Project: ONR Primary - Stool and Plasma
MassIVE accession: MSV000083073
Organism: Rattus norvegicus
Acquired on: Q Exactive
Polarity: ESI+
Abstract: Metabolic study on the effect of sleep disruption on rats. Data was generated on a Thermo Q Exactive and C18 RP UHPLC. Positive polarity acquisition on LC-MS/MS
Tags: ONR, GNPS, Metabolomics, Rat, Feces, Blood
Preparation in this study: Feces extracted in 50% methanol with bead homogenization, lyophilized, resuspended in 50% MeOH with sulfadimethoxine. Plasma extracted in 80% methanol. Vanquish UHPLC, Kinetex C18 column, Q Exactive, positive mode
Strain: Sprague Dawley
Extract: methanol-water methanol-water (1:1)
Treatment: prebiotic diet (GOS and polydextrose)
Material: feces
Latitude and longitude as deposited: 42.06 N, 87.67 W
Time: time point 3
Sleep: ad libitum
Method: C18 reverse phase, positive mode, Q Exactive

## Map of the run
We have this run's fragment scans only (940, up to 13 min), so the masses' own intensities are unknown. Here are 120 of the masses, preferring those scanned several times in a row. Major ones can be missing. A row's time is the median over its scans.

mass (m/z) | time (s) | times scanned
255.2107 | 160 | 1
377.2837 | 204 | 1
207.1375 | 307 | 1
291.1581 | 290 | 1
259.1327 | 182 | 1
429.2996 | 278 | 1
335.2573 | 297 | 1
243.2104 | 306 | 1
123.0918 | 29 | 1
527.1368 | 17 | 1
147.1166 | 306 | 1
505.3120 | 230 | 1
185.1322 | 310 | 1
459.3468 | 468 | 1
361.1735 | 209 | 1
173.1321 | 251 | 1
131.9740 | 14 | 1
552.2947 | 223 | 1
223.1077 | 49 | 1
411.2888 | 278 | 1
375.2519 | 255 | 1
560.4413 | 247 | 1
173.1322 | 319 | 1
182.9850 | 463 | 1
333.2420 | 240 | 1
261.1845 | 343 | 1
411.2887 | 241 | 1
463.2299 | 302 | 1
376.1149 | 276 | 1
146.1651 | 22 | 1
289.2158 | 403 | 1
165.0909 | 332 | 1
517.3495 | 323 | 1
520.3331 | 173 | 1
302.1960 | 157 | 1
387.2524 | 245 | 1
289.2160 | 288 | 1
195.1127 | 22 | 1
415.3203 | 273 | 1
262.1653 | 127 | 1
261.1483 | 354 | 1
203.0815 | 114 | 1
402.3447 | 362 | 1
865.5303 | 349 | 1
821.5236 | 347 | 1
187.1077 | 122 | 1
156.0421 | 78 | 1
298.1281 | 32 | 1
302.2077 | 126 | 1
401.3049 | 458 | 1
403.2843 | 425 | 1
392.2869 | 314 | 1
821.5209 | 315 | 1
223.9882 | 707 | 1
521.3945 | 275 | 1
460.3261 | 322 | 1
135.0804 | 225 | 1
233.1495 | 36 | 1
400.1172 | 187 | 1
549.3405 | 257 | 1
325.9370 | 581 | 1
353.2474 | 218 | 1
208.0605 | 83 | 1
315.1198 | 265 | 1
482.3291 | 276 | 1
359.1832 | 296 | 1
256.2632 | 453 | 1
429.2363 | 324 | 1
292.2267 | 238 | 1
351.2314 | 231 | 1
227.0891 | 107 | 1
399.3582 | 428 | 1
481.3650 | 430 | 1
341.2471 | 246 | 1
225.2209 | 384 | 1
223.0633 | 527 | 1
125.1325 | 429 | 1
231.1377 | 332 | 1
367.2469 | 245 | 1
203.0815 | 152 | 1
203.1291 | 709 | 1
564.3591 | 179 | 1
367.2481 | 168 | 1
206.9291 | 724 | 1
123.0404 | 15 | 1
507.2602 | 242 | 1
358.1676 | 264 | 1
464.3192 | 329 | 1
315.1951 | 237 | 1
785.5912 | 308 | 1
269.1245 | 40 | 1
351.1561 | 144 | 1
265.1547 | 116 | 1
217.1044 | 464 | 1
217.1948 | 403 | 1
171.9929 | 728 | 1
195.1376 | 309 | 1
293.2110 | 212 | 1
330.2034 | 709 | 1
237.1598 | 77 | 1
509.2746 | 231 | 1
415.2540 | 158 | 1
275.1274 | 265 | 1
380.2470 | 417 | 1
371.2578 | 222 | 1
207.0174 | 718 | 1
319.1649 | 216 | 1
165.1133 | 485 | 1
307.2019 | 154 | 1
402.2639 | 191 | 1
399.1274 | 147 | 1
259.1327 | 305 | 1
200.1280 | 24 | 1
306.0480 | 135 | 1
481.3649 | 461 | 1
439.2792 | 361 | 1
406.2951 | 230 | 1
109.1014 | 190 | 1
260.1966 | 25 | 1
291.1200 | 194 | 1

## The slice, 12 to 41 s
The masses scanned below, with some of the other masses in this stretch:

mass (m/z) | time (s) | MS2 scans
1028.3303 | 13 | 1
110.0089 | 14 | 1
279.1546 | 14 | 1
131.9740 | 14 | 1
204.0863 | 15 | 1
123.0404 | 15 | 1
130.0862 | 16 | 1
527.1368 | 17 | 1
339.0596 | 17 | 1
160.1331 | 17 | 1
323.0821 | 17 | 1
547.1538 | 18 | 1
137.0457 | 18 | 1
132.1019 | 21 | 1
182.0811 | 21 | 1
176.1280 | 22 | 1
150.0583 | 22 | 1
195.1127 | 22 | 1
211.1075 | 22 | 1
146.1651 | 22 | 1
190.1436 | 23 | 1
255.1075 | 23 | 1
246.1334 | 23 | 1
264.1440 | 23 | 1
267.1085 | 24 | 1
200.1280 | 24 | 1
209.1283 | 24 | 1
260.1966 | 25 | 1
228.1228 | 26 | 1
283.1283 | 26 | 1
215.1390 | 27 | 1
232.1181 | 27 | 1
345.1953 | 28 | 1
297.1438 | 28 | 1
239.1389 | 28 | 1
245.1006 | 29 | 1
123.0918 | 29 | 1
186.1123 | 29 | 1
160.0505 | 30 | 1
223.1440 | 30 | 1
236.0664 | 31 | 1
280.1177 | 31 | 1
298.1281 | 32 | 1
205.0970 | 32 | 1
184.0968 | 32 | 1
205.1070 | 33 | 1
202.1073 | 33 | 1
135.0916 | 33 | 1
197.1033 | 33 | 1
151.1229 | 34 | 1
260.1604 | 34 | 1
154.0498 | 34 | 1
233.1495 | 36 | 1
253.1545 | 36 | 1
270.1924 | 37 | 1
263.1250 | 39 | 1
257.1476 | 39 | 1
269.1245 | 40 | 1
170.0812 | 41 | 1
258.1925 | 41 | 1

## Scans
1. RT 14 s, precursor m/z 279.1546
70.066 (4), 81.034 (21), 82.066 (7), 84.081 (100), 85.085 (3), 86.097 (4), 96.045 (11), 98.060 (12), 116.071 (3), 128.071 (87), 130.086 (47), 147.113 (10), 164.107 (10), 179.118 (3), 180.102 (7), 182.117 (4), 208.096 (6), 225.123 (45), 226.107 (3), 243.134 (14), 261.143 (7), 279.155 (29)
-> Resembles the [M+H]+ spectrum of fructosyl-lysine (NC(CCCCNCC(=O)C(O)C(O)C(O)CO)C(=O)O, m/z 309.1656); the precursor differs by -CH2O. (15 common, 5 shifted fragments) Likely C11H22N2O6, observed as [M+H]+. Treat the relationship as a lead only.
Peaks:
- 70.066 C4H8N+
- 81.034 C5H5O+
- 82.066 C5H8N+ (C6H15NO6 lost)
- 84.081 C5H10N+ (C6H13NO6 lost)
- 86.097 C5H12N+ (C6H11NO6 lost)
- 96.045 C5H6NO+
- 98.060 C5H8NO+ (C6H15NO5 lost)
- 116.071 C5H10NO2+ (C6H13NO4 lost)
- 128.071 C6H10NO2+ (C5H13NO4 lost)
- 130.086 C6H12NO2+ (C5H11NO4 lost)
- 147.113 C6H15N2O2+ (C5H8O4 lost)
- 164.107 C10H14NO+
- 179.118 C10H15N2O+
- 180.102 C10H14NO2+
- 182.117 C10H16NO2+
- 208.096 C11H14NO3+
- 225.123 C11H17N2O3+ (3 H2O lost)
- 243.134 C11H19N2O4+ (2 H2O lost)
- 279.155 C11H23N2O6+ precursor

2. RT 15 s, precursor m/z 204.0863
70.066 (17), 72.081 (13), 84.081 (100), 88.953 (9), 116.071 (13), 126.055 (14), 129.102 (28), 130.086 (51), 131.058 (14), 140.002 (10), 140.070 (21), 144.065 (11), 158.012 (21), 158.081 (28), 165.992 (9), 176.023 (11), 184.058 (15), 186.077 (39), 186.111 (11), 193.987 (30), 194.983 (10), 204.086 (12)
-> The ion is C8H14NO5+. (p = 1.00).
Peaks:
- 70.066 C4H8N+ (C4H6O5 lost)
- 72.081 C4H10N+ (C4H4O5 lost)
- 84.081 C5H10N+ (C3H4O5 lost)
- 116.071 C5H10NO2+ (C3H4O3 lost)
- 126.055 C6H8NO2+ (C2H6O3 lost)
- 130.086 C6H12NO2+ (C2H2O3 lost)
- 140.070 C7H10NO2+ (CH2O2 + H2O lost)
- 144.065 C6H10NO3+ (C2H4O2 lost)
- 158.081 C7H12NO3+ (CH2O2 lost)
- 186.077 C8H12NO4+ (H2O lost)
- 204.086 C8H14NO5+ precursor

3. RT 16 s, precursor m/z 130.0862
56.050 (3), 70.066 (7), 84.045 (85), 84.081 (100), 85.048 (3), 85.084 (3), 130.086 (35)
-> The ion is C6H12NO2+. (p = 1.00). Likely class: Carboxylic acids and derivatives.
Peaks:
- 70.066 C4H8N+ (C2H4O2 lost)
- 84.045 C4H6NO+ (C2H6O lost)
- 84.081 C5H10N+ (CH2O2 lost)
- 130.086 C6H12NO2+ precursor

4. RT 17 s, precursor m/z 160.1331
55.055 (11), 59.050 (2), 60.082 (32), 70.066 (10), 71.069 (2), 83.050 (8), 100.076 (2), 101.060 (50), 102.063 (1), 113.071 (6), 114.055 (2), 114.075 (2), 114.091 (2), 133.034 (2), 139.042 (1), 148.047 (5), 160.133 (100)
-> The ion is C8H18NO2+. (p = 1.00).
Peaks:
- 55.055 C4H7+ (C4H11NO2 lost)
- 60.082 C3H10N+ (C5H8O2 lost)
- 70.066 C4H8N+ (C4H10O2 lost)
- 83.050 C5H7O+
- 100.076 C5H10NO+ (C3H8O lost)
- 101.060 C5H9O2+ (C3H9N lost)
- 160.133 C8H18NO2+ precursor

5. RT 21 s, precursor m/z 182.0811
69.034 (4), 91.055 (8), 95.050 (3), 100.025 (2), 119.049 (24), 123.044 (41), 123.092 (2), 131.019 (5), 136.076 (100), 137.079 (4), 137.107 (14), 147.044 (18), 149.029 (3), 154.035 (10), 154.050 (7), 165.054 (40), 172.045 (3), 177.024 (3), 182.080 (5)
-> [M+H]+, C9H11NO3, NC(Cc1ccc(O)cc1)C(=O)O, Tyrosine [level 2]. Belongs to Organic acids and derivatives / Carboxylic acids and derivatives.
Peaks:
- 91.055 C7H7+ (C2H5NO3 lost)
- 95.050 C6H7O+ (C3H5NO2 lost)
- 119.049 C8H7O+ (CH5NO2 lost)
- 123.044 C7H7O2+ (C2H5NO lost)
- 136.076 C8H10NO+ (CH2O2 lost)
- 147.044 C9H7O2+ (H2O + NH3 lost)
- 165.054 C9H9O3+ (NH3 lost)
- 182.080 C9H12NO3+ precursor

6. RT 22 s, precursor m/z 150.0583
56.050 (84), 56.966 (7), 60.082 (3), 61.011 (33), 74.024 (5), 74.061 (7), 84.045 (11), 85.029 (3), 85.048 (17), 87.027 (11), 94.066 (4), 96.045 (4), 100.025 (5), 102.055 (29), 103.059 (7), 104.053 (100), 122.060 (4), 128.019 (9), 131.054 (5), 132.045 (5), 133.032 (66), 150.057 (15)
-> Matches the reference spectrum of Methionine. Formula C5H11NO2S, ion [M+H]+, structure CSCCC(N)C(=O)O. Belongs to Organic acids and derivatives / Carboxylic acids and derivatives.
Peaks:
- 56.050 C3H6N+ (C2H6O2S lost)
- 61.011 C2H5S+ (C3H7NO2 lost)
- 74.024 C2H4NO2+ (C3H8S lost)
- 74.061 C3H8NO+ (C2H4OS lost)
- 84.045 C4H6NO+
- 85.029 C4H5O2+
- 87.027 C4H7S+ (CH5NO2 lost)
- 102.055 C4H8NO2+ (CH4S lost)
- 104.053 C4H10NS+ (CH2O2 lost)
- 133.032 C5H9O2S+ (NH3 lost)
- 150.057 C5H12NO2S+ precursor

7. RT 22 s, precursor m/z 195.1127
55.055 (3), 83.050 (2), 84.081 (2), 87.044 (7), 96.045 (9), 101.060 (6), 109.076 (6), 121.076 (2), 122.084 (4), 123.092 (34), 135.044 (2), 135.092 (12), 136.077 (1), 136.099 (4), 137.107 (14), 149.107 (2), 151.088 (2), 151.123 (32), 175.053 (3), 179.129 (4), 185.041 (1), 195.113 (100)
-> The ion is C10H15N2O2+. (p = 0.99).
Peaks:
- 55.055 C4H7+ (C6H8N2O2 lost)
- 83.050 C5H7O+ (C5H8N2O lost)
- 84.081 C5H10N+ (C5H5NO2 lost)
- 87.044 C4H7O2+ (C6H8N2 lost)
- 96.045 C5H6NO+ (C5H9NO lost)
- 101.060 C5H9O2+ (C5H6N2 lost)
- 109.076 C6H9N2+ (C4H6O2 lost)
- 121.076 C7H9N2+ (C3H6O2 lost)
- 122.084 C7H10N2+•
- 123.092 C7H11N2+ (C3H4O2 lost)
- 135.044 C8H7O2+ (C2H8N2 lost)
- 135.092 C8H11N2+ (C2H4O2 lost)
- 136.077 C8H10NO+ (C2H5NO lost)
- 136.099 C8H12N2+•
- 137.107 C8H13N2+ (C2H2O2 lost)
- 149.107 C9H13N2+ (CH2O2 lost)
- 151.088 C8H11N2O+ (C2H4O lost)
- 151.123 C9H15N2+ (CO2 lost)
- 195.113 C10H15N2O2+ precursor

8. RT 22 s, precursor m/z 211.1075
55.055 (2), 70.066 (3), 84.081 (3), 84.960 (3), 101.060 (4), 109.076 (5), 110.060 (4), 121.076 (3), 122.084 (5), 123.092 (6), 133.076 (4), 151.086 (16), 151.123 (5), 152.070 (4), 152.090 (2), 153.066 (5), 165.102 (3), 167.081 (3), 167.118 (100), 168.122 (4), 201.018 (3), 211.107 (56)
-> The ion is C10H15N2O3+. (p = 0.99).
Peaks:
- 101.060 C5H9O2+ (C5H6N2O lost)
- 109.076 C6H9N2+ (C4H6O3 lost)
- 123.092 C7H11N2+ (C3H4O3 lost)
- 151.086 C8H11N2O+ (C2H4O2 lost)
- 153.066 C7H9N2O2+ (C3H6O lost)
- 167.118 C9H15N2O+ (CO2 lost)
- 211.107 C10H15N2O3+ precursor

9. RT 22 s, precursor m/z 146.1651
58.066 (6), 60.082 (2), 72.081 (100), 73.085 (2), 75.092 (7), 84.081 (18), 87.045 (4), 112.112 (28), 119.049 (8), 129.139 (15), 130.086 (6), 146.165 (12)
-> spermidine, C7H19N3, [M+H]+, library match (level 2). SMILES NCCCCNCCCN. Belongs to Organic nitrogen compounds / Organonitrogen compounds.
Peaks:
- 58.066 C3H8N+ (C4H12N2 lost)
- 72.081 C4H10N+ (*CCCCN)
- 75.092 C3H11N2+ (C4H9N lost)
- 129.139 C7H17N2+ (NH3 lost)
- 146.165 C7H20N3+ precursor

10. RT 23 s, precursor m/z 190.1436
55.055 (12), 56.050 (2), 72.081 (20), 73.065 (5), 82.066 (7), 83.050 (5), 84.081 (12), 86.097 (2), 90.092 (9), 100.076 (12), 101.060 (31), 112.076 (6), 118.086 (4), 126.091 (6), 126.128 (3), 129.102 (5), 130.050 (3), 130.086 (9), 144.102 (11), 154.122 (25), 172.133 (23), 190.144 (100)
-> Likely formula C9H19NO3 ([M+H]+, ion C9H20NO3+). (p = 0.99).
Peaks:
- 55.055 C4H7+ (C5H13NO3 lost)
- 56.050 C3H6N+ (C6H14O3 lost)
- 72.081 C4H10N+ (C5H10O3 lost)
- 73.065 C4H9O+ (C5H11NO2 lost)
- 82.066 C5H8N+
- 83.050 C5H7O+
- 84.081 C5H10N+ (C4H10O3 lost)
- 86.097 C5H12N+ (C4H8O3 lost)
- 90.092 C4H12NO+ (C5H8O2 lost)
- 100.076 C5H10NO+ (C4H10O2 lost)
- 101.060 C5H9O2+ (C4H11NO lost)
- 112.076 C6H10NO+
- 118.086 C5H12NO2+ (C4H8O lost)
- 126.091 C7H12NO+
- 126.128 C8H16N+ (CH2O2 + H2O lost)
- 130.086 C6H12NO2+ (C3H8O lost)
- 144.102 C7H14NO2+ (C2H6O lost)
- 154.122 C9H16NO+ (2 H2O lost)
- 172.133 C9H18NO2+ (H2O lost)
- 190.144 C9H20NO3+ precursor
Chance of each structure for C9H19NO3 [M+H]+:
- CC(O)C(C)NCCCCC(=O)O (in silico) 8%
- 5-(4-hydroxybutylamino)pentanoic acid, O=C(O)CCCCNCCCCO 7%
- something else 85%

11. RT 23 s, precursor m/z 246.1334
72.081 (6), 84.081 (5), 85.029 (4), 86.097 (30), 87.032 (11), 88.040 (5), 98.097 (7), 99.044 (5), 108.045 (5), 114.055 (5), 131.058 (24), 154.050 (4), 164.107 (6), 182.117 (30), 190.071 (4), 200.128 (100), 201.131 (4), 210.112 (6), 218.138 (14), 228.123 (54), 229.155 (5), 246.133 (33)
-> The ion is C11H20NO5+. (p = 1.00). Likely class: Carboxylic acids and derivatives.
Peaks:
- 72.081 C4H10N+ (C7H10O5 lost)
- 84.081 C5H10N+ (C6H10O5 lost)
- 85.029 C4H5O2+ (C7H15NO3 lost)
- 86.097 C5H12N+ (C6H8O5 lost)
- 88.040 C3H6NO2+ (C8H14O3 lost)
- 98.097 C6H12N+ (C5H8O5 lost)
- 99.044 C5H7O2+ (C6H13NO3 lost)
- 108.045 C6H6NO+
- 114.055 C5H8NO2+ (C6H12O3 lost)
- 164.107 C10H14NO+
- 182.117 C10H16NO2+ (CH2O2 + H2O lost)
- 190.071 C7H12NO5+ (C4H8 lost)
- 200.128 C10H18NO3+ (CH2O2 lost)
- 210.112 C11H16NO3+ (2 H2O lost)
- 218.138 C10H20NO4+ (CO lost)
- 228.123 C11H18NO4+ (H2O lost)
- 246.133 C11H20NO5+ precursor

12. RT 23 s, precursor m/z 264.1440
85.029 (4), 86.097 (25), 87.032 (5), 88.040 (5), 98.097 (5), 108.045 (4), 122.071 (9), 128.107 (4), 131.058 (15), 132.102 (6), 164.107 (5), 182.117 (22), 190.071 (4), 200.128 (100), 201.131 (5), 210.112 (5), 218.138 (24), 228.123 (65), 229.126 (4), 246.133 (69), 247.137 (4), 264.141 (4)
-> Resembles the [M+H]+ spectrum of a known compound (CC(C)CC(NC(C=O)C(O)C(O)C(O)CO)C(=O)O, m/z 294.1547); the precursor differs by -CH2O. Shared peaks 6, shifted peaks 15. So [M+H]+ of C11H21NO6. The formula is firmer than the structure.
Peaks:
- 85.029 C4H5O2+ (C7H17NO4 lost)
- 86.097 C5H12N+ (C6H10O6 lost)
- 88.040 C3H6NO2+ (C8H16O4 lost)
- 98.097 C6H12N+ (C5H10O6 lost)
- 128.107 C7H14NO+ (C4H8O5 lost)
- 132.102 C6H14NO2+ (C5H8O4 lost)
- 164.107 C10H14NO+
- 182.117 C10H16NO2+
- 190.071 C7H12NO5+ (C4H10O lost)
- 200.128 C10H18NO3+ (CH2O2 + H2O lost)
- 210.112 C11H16NO3+ (3 H2O lost)
- 218.138 C10H20NO4+ (CH2O2 lost)
- 228.123 C11H18NO4+ (2 H2O lost)
- 246.133 C11H20NO5+ (H2O lost)

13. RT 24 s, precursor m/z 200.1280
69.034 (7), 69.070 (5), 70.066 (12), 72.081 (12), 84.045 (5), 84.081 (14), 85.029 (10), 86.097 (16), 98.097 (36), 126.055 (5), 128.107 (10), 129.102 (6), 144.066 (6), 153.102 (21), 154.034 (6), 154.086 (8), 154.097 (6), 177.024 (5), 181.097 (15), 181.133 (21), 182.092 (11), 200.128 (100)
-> The ion is C10H18NO3+. (p = 0.99).
Peaks:
- 69.034 C4H5O+ (C6H13NO2 lost)
- 69.070 C5H9+ (C5H9NO3 lost)
- 70.066 C4H8N+ (C6H10O3 lost)
- 72.081 C4H10N+ (C6H8O3 lost)
- 84.045 C4H6NO+ (C6H12O2 lost)
- 84.081 C5H10N+ (C5H8O3 lost)
- 85.029 C4H5O2+ (C6H13NO lost)
- 86.097 C5H12N+ (C5H6O3 lost)
- 98.097 C6H12N+ (C4H6O3 lost)
- 126.055 C6H8NO2+ (C4H10O lost)
- 128.107 C7H14NO+ (C3H4O2 lost)
- 144.066 C6H10NO3+ (C4H8 lost)
- 154.086 C8H12NO2+ (C2H6O lost)
- 200.128 C10H18NO3+ precursor
Chance of each structure for C10H19NO4 [M+H-H2O]+:
- 2-(hydroxymethyl)-5-piperidin-1-yloxolane-3,4-diol, OCC1OC(N2CCCCC2)C(O)C1O 11%
- something else 89%

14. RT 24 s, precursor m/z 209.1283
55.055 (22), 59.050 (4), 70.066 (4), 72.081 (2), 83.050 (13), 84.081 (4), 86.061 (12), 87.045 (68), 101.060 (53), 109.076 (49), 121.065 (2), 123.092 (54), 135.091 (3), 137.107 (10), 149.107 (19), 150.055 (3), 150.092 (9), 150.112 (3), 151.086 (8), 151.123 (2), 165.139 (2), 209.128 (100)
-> The ion is C11H17N2O2+. (p = 0.97).
Peaks:
- 55.055 C4H7+ (C7H10N2O2 lost)
- 59.050 C3H7O+ (C8H10N2O lost)
- 70.066 C4H8N+ (C7H9NO2 lost)
- 83.050 C5H7O+ (C6H10N2O lost)
- 84.081 C5H10N+ (C6H7NO2 lost)
- 86.061 C4H8NO+ (C7H9NO lost)
- 87.045 C4H7O2+ (C7H10N2 lost)
- 101.060 C5H9O2+ (C6H8N2 lost)
- 109.076 C6H9N2+ (C5H8O2 lost)
- 123.092 C7H11N2+ (C4H6O2 lost)
- 137.107 C8H13N2+ (C3H4O2 lost)
- 149.107 C9H13N2+ (C2H4O2 lost)
- 150.055 C8H8NO2+ (C3H9N lost)
- 150.092 C9H12NO+ (C2H5NO lost)
- 151.086 C8H11N2O+ (C3H6O lost)
- 209.128 C11H17N2O2+ precursor

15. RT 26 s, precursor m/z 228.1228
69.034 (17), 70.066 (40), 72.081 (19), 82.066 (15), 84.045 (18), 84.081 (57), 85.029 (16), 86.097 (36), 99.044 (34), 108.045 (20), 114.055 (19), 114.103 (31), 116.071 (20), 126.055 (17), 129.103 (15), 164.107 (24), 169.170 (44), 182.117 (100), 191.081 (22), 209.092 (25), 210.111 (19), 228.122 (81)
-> Elutes with scan 12, and together they fit one molecule, C11H21NO6, as [M+H]+ there and [M+H-2H2O]+ here. The ion is then C11H18NO4+.
Peaks:
- 69.034 C4H5O+ (C7H13NO3 lost)
- 70.066 C4H8N+ (C7H10O4 lost)
- 72.081 C4H10N+ (C7H8O4 lost)
- 82.066 C5H8N+ (C6H10O4 lost)
- 84.045 C4H6NO+ (C7H12O3 lost)
- 84.081 C5H10N+ (C6H8O4 lost)
- 85.029 C4H5O2+ (C7H13NO2 lost)
- 86.097 C5H12N+ (C6H6O4 lost)
- 99.044 C5H7O2+ (C6H11NO2 lost)
- 108.045 C6H6NO+ (C5H12O3 lost)
- 114.055 C5H8NO2+ (C6H10O2 lost)
- 116.071 C5H10NO2+ (C6H8O2 lost)
- 126.055 C6H8NO2+ (C5H10O2 lost)
- 164.107 C10H14NO+ (CH2O2 + H2O lost)
- 182.117 C10H16NO2+ (CH2O2 lost)
- 228.122 C11H18NO4+ precursor
Chance of each structure for C11H17NO4 [M+H]+:
- CCC(C)C(NC(=O)C=CC(C)=O)C(=O)O (in silico) 15%
- CC(=O)C=CC(=O)NC(CC(C)C)C(=O)O (in silico) 4%
- something else 81%

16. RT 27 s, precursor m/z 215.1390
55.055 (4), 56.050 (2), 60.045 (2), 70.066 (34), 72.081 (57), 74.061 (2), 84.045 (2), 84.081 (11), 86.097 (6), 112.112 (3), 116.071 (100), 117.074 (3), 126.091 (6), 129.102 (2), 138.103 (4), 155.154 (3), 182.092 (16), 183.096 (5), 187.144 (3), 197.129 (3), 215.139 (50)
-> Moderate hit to Valylproline, CC(C)C(N)C(=O)N1CCCC1C(=O)O; C10H18N2O3 as [M+H]+. The formula is firmer than the structure. Compound class: Organic acids and derivatives > Carboxylic acids and derivatives.
Peaks:
- 55.055 C4H7+ (C6H12N2O3 lost)
- 70.066 C4H8N+ (C6H11NO3 lost)
- 72.081 C4H10N+ (C6H9NO3 lost)
- 74.061 C3H8NO+ (C7H11NO2 lost)
- 84.045 C4H6NO+ (C6H13NO2 lost)
- 84.081 C5H10N+ (C5H9NO3 lost)
- 86.097 C5H12N+ (C5H7NO3 lost)
- 116.071 C5H10NO2+ (C5H9NO lost)
- 129.102 C6H13N2O+ (C4H6O2 lost)
- 215.139 C10H19N2O3+ precursor

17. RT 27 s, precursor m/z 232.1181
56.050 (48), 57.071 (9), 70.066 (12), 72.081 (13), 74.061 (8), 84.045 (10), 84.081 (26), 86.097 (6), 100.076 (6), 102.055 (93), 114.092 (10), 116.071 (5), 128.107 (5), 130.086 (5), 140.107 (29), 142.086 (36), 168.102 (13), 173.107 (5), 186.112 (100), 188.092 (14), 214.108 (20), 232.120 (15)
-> Likely formula C10H17NO5 ([M+H]+, ion C10H18NO5+). (p = 0.96). Likely class: Carboxylic acids and derivatives.
Peaks:
- 56.050 C3H6N+ (C7H12O5 lost)
- 57.071 C4H9+ (C6H9NO5 lost)
- 70.066 C4H8N+ (C6H10O5 lost)
- 72.081 C4H10N+ (C6H8O5 lost)
- 74.061 C3H8NO+ (C7H10O4 lost)
- 84.045 C4H6NO+ (C6H12O4 lost)
- 84.081 C5H10N+ (C5H8O5 lost)
- 86.097 C5H12N+ (C5H6O5 lost)
- 100.076 C5H10NO+ (C5H8O4 lost)
- 102.055 C4H8NO2+ (C6H10O3 lost)
- 114.092 C6H12NO+ (C4H6O4 lost)
- 116.071 C5H10NO2+ (C5H8O3 lost)
- 128.107 C7H14NO+ (C3H4O4 lost)
- 130.086 C6H12NO2+ (C4H6O3 lost)
- 140.107 C8H14NO+ (C2H4O4 lost)
- 142.086 C7H12NO2+ (C3H6O3 lost)
- 168.102 C9H14NO2+ (CH2O2 + H2O lost)
- 186.112 C9H16NO3+ (CH2O2 lost)
- 188.092 C8H14NO4+ (C2H4O lost)
- 214.108 C10H16NO4+ (H2O lost)
- 232.120 C10H18NO5+ precursor
Chance of each structure for C10H17NO5 [M+H]+:
- CCC(C)C(=O)C(=O)NC(C(=O)O)C(C)O (in silico) 6%
- CC(C)CC(=O)C(=O)NC(C(=O)O)C(C)O (in silico) 4%
- something else 90%

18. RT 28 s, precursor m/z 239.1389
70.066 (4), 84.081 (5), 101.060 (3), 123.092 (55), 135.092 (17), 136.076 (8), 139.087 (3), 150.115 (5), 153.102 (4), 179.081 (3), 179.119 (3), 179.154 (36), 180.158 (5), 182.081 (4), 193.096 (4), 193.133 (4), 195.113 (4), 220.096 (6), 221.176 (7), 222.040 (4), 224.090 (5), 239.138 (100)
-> Tentative composition C12H19N2O3+. (p = 0.78).
Peaks:
- 70.066 C4H8N+ (C8H11NO3 lost)
- 84.081 C5H10N+ (C7H9NO3 lost)
- 101.060 C5H9O2+ (C7H10N2O lost)
- 123.092 C7H11N2+ (C5H8O3 lost)
- 135.092 C8H11N2+ (C4H8O3 lost)
- 136.076 C8H10NO+ (C4H9NO2 lost)
- 139.087 C7H11N2O+ (C5H8O2 lost)
- 153.102 C8H13N2O+ (C4H6O2 lost)
- 179.081 C9H11N2O2+ (C3H8O lost)
- 182.081 C9H12NO3+ (C3H7N lost)
- 193.096 C10H13N2O2+ (C2H6O lost)
- 193.133 C11H17N2O+ (CH2O2 lost)
- 195.113 C10H15N2O2+ (C2H4O lost)
- 239.138 C12H19N2O3+ precursor

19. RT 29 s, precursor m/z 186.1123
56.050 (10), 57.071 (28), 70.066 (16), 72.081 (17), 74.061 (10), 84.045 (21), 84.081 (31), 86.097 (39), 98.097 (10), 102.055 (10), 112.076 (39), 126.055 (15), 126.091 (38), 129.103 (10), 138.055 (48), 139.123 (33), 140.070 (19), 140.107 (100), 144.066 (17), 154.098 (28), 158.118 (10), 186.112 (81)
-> The ion is C9H16NO3+. (p = 0.99).
Peaks:
- 56.050 C3H6N+ (C6H10O3 lost)
- 57.071 C4H9+ (C5H7NO3 lost)
- 70.066 C4H8N+ (C5H8O3 lost)
- 72.081 C4H10N+ (C5H6O3 lost)
- 74.061 C3H8NO+ (C6H8O2 lost)
- 84.045 C4H6NO+ (C5H10O2 lost)
- 84.081 C5H10N+ (C4H6O3 lost)
- 86.097 C5H12N+ (C4H4O3 lost)
- 98.097 C6H12N+ (C3H4O3 lost)
- 102.055 C4H8NO2+ (C5H8O lost)
- 112.076 C6H10NO+ (C3H6O2 lost)
- 126.055 C6H8NO2+ (C3H8O lost)
- 126.091 C7H12NO+ (C2H4O2 lost)
- 138.055 C7H8NO2+
- 140.070 C7H10NO2+ (C2H6O lost)
- 140.107 C8H14NO+ (CH2O2 lost)
- 144.066 C6H10NO3+ (C3H6 lost)
- 158.118 C8H16NO2+ (CO lost)
- 186.112 C9H16NO3+ precursor

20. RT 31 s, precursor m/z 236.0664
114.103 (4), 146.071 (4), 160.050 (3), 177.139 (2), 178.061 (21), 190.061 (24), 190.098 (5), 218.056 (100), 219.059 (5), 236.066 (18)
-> Likely formula C10H9N3O4 ([M+H]+, ion C10H10N3O4+). (p = 0.94).
Peaks:
- 146.071 C8H8N3+ (C2H2O4 lost)
- 178.061 C8H8N3O2+ (C2H2O2 lost)
- 190.061 C9H8N3O2+ (CH2O2 lost)
- 218.056 C10H8N3O3+ (H2O lost)
- 236.066 C10H10N3O4+ precursor

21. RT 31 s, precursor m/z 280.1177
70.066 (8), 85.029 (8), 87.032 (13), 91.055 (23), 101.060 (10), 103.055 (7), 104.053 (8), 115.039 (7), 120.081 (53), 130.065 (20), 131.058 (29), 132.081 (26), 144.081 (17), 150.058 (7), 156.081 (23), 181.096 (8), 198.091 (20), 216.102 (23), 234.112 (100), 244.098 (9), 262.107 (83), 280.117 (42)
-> The ion is C14H18NO5+. (p = 0.99). Likely class: Carboxylic acids and derivatives.
Peaks:
- 70.066 C4H8N+
- 85.029 C4H5O2+ (C10H13NO3 lost)
- 91.055 C7H7+ (C7H11NO5 lost)
- 101.060 C5H9O2+ (C9H9NO3 lost)
- 103.055 C8H7+ (C6H11NO5 lost)
- 115.039 C5H7O3+ (C9H11NO2 lost)
- 120.081 C8H10N+ (C6H8O5 lost)
- 130.065 C9H8N+ (C5H10O5 lost)
- 132.081 C9H10N+ (C5H8O5 lost)
- 144.081 C10H10N+ (C4H8O5 lost)
- 156.081 C11H10N+ (C3H8O5 lost)
- 198.091 C13H12NO+
- 216.102 C13H14NO2+ (CH2O2 + H2O lost)
- 234.112 C13H16NO3+ (CH2O2 lost)
- 244.098 C14H14NO3+ (2 H2O lost)
- 262.107 C14H16NO4+ (H2O lost)
- 280.117 C14H18NO5+ precursor

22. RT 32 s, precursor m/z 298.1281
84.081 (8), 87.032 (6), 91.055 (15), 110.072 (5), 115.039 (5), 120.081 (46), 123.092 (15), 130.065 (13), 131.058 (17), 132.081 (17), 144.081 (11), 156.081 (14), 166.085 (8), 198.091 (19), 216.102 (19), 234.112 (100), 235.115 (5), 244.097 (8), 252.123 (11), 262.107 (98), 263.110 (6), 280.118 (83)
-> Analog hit: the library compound | O=CC(NC(Cc1ccccc1)C(=O)O)C(O)C(O)C(O)CO | [M+H]+ | delta -30.0106 | -CH2O. 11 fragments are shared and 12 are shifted. So [M+H]+ of C14H19NO6. The scaffold is a hypothesis.
Peaks:
- 91.055 C7H7+
- 120.081 C8H10N+ (C6H10O6 lost)
- 130.065 C9H8N+ (C5H12O6 lost)
- 132.081 C9H10N+ (C5H10O6 lost)
- 144.081 C10H10N+ (C4H10O6 lost)
- 156.081 C11H10N+
- 166.085 C9H12NO2+ (C5H8O4 lost)
- 198.091 C13H12NO+
- 216.102 C13H14NO2+
- 234.112 C13H16NO3+ (CH2O2 + H2O lost)
- 244.097 C14H14NO3+ (3 H2O lost)
- 252.123 C13H18NO4+ (CH2O2 lost)
- 262.107 C14H16NO4+ (2 H2O lost)
- 280.118 C14H18NO5+ (H2O lost)

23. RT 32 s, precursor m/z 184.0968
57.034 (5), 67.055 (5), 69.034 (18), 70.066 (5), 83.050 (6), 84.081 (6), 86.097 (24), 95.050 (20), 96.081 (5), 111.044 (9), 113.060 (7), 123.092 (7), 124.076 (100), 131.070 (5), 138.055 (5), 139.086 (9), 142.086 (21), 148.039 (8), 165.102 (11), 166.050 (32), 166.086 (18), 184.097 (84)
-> The ion is C9H14NO3+. (p = 0.99).
Peaks:
- 57.034 C3H5O+ (C6H9NO2 lost)
- 67.055 C5H7+ (C4H7NO3 lost)
- 69.034 C4H5O+ (C5H9NO2 lost)
- 70.066 C4H8N+ (C5H6O3 lost)
- 83.050 C5H7O+ (C4H7NO2 lost)
- 84.081 C5H10N+ (C4H4O3 lost)
- 86.097 C5H12N+ (C4H2O3 lost)
- 95.050 C6H7O+ (C3H7NO2 lost)
- 96.081 C6H10N+ (C3H4O3 lost)
- 111.044 C6H7O2+ (C3H7NO lost)
- 113.060 C6H9O2+ (C3H5NO lost)
- 124.076 C7H10NO+ (C2H4O2 lost)
- 131.070 C6H11O3+ (C3H3N lost)
- 138.055 C7H8NO2+ (C2H6O lost)
- 142.086 C7H12NO2+ (C2H2O lost)
- 166.086 C9H12NO2+ (H2O lost)
- 184.097 C9H14NO3+ precursor

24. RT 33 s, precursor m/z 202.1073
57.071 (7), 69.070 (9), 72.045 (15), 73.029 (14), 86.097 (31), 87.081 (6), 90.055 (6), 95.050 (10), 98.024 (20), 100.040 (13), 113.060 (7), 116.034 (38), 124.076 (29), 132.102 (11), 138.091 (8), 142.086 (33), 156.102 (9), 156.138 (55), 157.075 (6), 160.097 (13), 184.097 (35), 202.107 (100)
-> [M+H-H2O]+ of C9H17NO5, probably pantothenic acid, CC(C)(CO)C(O)C(=O)NCCC(=O)O. (p = 0.84). Likely class: Organooxygen compounds.
Peaks:
- 57.071 C4H9+ (C5H7NO4 lost)
- 69.070 C5H9+ (C4H7NO4 lost)
- 72.045 C3H6NO+ (C6H10O3 lost)
- 73.029 C3H5O2+ (C6H11NO2 lost)
- 86.097 C5H12N+ (C4H4O4 lost)
- 87.081 C5H11O+ (C4H5NO3 lost)
- 90.055 C3H8NO2+ (C6H8O2 lost)
- 95.050 C6H7O+ (C3H9NO3 lost)
- 98.024 C4H4NO2+ (C5H12O2 lost)
- 100.040 C4H6NO2+ (C5H10O2 lost)
- 113.060 C6H9O2+ (C3H7NO2 lost)
- 116.034 C4H6NO3+ (*C(=O)NCCC(=O)O)
- 124.076 C7H10NO+ (C2H6O3 lost)
- 132.102 C6H14NO2+ (C3H2O2 lost)
- 138.091 C8H12NO+ (CH2O2 + H2O lost)
- 142.086 C7H12NO2+ (C2H4O2 lost)
- 156.102 C8H14NO2+ (CH2O2 lost)
- 160.097 C7H14NO3+ (C2H2O lost)
- 184.097 C9H14NO3+ (H2O lost)
- 202.107 C9H16NO4+ precursor
Chance of each structure for C9H17NO5 [M+H-H2O]+:
- pantothenic acid, CC(C)(CO)C(O)C(=O)NCCC(=O)O 84%
- something else 16%

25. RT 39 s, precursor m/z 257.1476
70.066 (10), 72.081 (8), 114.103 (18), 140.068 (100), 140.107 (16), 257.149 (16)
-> Tentative composition C10H22N2NaO4+. A better scan would help confirm this. (p = 0.64).
Peaks:
- 70.066 C4H8N+ (C6H14NNaO4 lost)
- 72.081 C4H10N+ (C6H12NNaO4 lost)
- 140.068 C5H11NNaO2+ (C5H11NO2 lost)
- 140.107 C8H14NO+
- 257.149 C10H22N2NaO4+ precursor

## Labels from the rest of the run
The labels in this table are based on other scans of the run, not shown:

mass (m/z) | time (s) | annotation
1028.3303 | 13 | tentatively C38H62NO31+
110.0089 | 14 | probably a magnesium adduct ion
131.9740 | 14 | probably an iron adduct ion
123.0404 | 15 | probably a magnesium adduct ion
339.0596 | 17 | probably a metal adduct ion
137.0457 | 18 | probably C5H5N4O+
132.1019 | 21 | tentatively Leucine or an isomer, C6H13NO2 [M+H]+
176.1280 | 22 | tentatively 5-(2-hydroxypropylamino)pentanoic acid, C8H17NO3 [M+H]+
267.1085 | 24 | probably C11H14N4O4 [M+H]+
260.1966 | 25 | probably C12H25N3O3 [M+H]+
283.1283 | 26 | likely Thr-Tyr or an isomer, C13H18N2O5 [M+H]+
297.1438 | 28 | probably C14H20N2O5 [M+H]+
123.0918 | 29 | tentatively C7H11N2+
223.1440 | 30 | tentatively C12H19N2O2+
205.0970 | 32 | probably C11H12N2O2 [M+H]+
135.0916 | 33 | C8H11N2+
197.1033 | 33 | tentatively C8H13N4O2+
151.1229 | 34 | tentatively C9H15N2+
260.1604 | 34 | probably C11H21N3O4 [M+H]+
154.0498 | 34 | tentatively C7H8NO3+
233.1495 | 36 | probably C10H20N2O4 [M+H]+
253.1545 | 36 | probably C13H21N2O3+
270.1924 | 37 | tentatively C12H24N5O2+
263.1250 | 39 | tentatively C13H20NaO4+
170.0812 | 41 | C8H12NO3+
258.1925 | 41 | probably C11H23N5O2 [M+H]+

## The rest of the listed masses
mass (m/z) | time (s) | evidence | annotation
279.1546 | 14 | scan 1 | probably C11H22N2O6 [M+H]+
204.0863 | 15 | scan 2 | C8H14NO5+
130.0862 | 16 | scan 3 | C6H12NO2+
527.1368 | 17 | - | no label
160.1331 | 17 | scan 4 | C8H18NO2+
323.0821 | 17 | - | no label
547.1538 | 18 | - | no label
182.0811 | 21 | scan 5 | putatively Tyrosine, C9H11NO3 [M+H]+
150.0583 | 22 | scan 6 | putatively Methionine, C5H11NO2S [M+H]+
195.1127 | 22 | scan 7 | C10H15N2O2+
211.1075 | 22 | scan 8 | C10H15N2O3+
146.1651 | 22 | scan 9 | putatively spermidine, C7H19N3 [M+H]+
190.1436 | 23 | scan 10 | probably C9H19NO3 [M+H]+
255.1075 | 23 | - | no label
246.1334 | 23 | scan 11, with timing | probably [M+H-H2O]+ of the molecule that gives 264.1440 (C11H21NO6)
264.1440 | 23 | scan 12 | probably C11H21NO6 [M+H]+
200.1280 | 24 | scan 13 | C10H18NO3+
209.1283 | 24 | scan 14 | C11H17N2O2+
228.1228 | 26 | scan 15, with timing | probably [M+H-2H2O]+ of the molecule that gives 264.1440 (C11H21NO6)
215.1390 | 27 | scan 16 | tentatively Valylproline or an isomer, C10H18N2O3 [M+H]+
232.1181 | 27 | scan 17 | probably C10H17NO5 [M+H]+
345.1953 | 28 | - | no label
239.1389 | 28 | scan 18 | tentatively C12H19N2O3+
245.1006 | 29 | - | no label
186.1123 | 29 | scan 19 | C9H16NO3+
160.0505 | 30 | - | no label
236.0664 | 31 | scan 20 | probably C10H9N3O4 [M+H]+
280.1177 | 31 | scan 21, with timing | probably [M+H-H2O]+ of the molecule that gives 298.1281 (C14H19NO6)
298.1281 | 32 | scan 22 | probably C14H19NO6 [M+H]+
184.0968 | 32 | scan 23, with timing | probably [M+H-2H2O]+ of the molecule that gives 202.1073 (likely pantothenic acid)
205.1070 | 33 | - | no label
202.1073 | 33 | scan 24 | likely pantothenic acid, C9H17NO5 [M+H-H2O]+
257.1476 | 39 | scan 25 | tentatively C10H22N2NaO4+
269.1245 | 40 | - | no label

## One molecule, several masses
- At 23 s, 3 masses probably come from one molecule, C11H21NO6: 264.1440 [M+H]+, 246.1334 [M+H-H2O]+ and 228.1228 [M+H-2H2O]+.
- At 32 s, 2 masses probably come from one molecule, C14H19NO6: 298.1281 [M+H]+ and 280.1177 [M+H-H2O]+.
- At 33 s, 2 masses probably come from one molecule, likely pantothenic acid (C9H17NO5): 202.1073 [M+H-H2O]+ and 184.0968 [M+H-2H2O]+.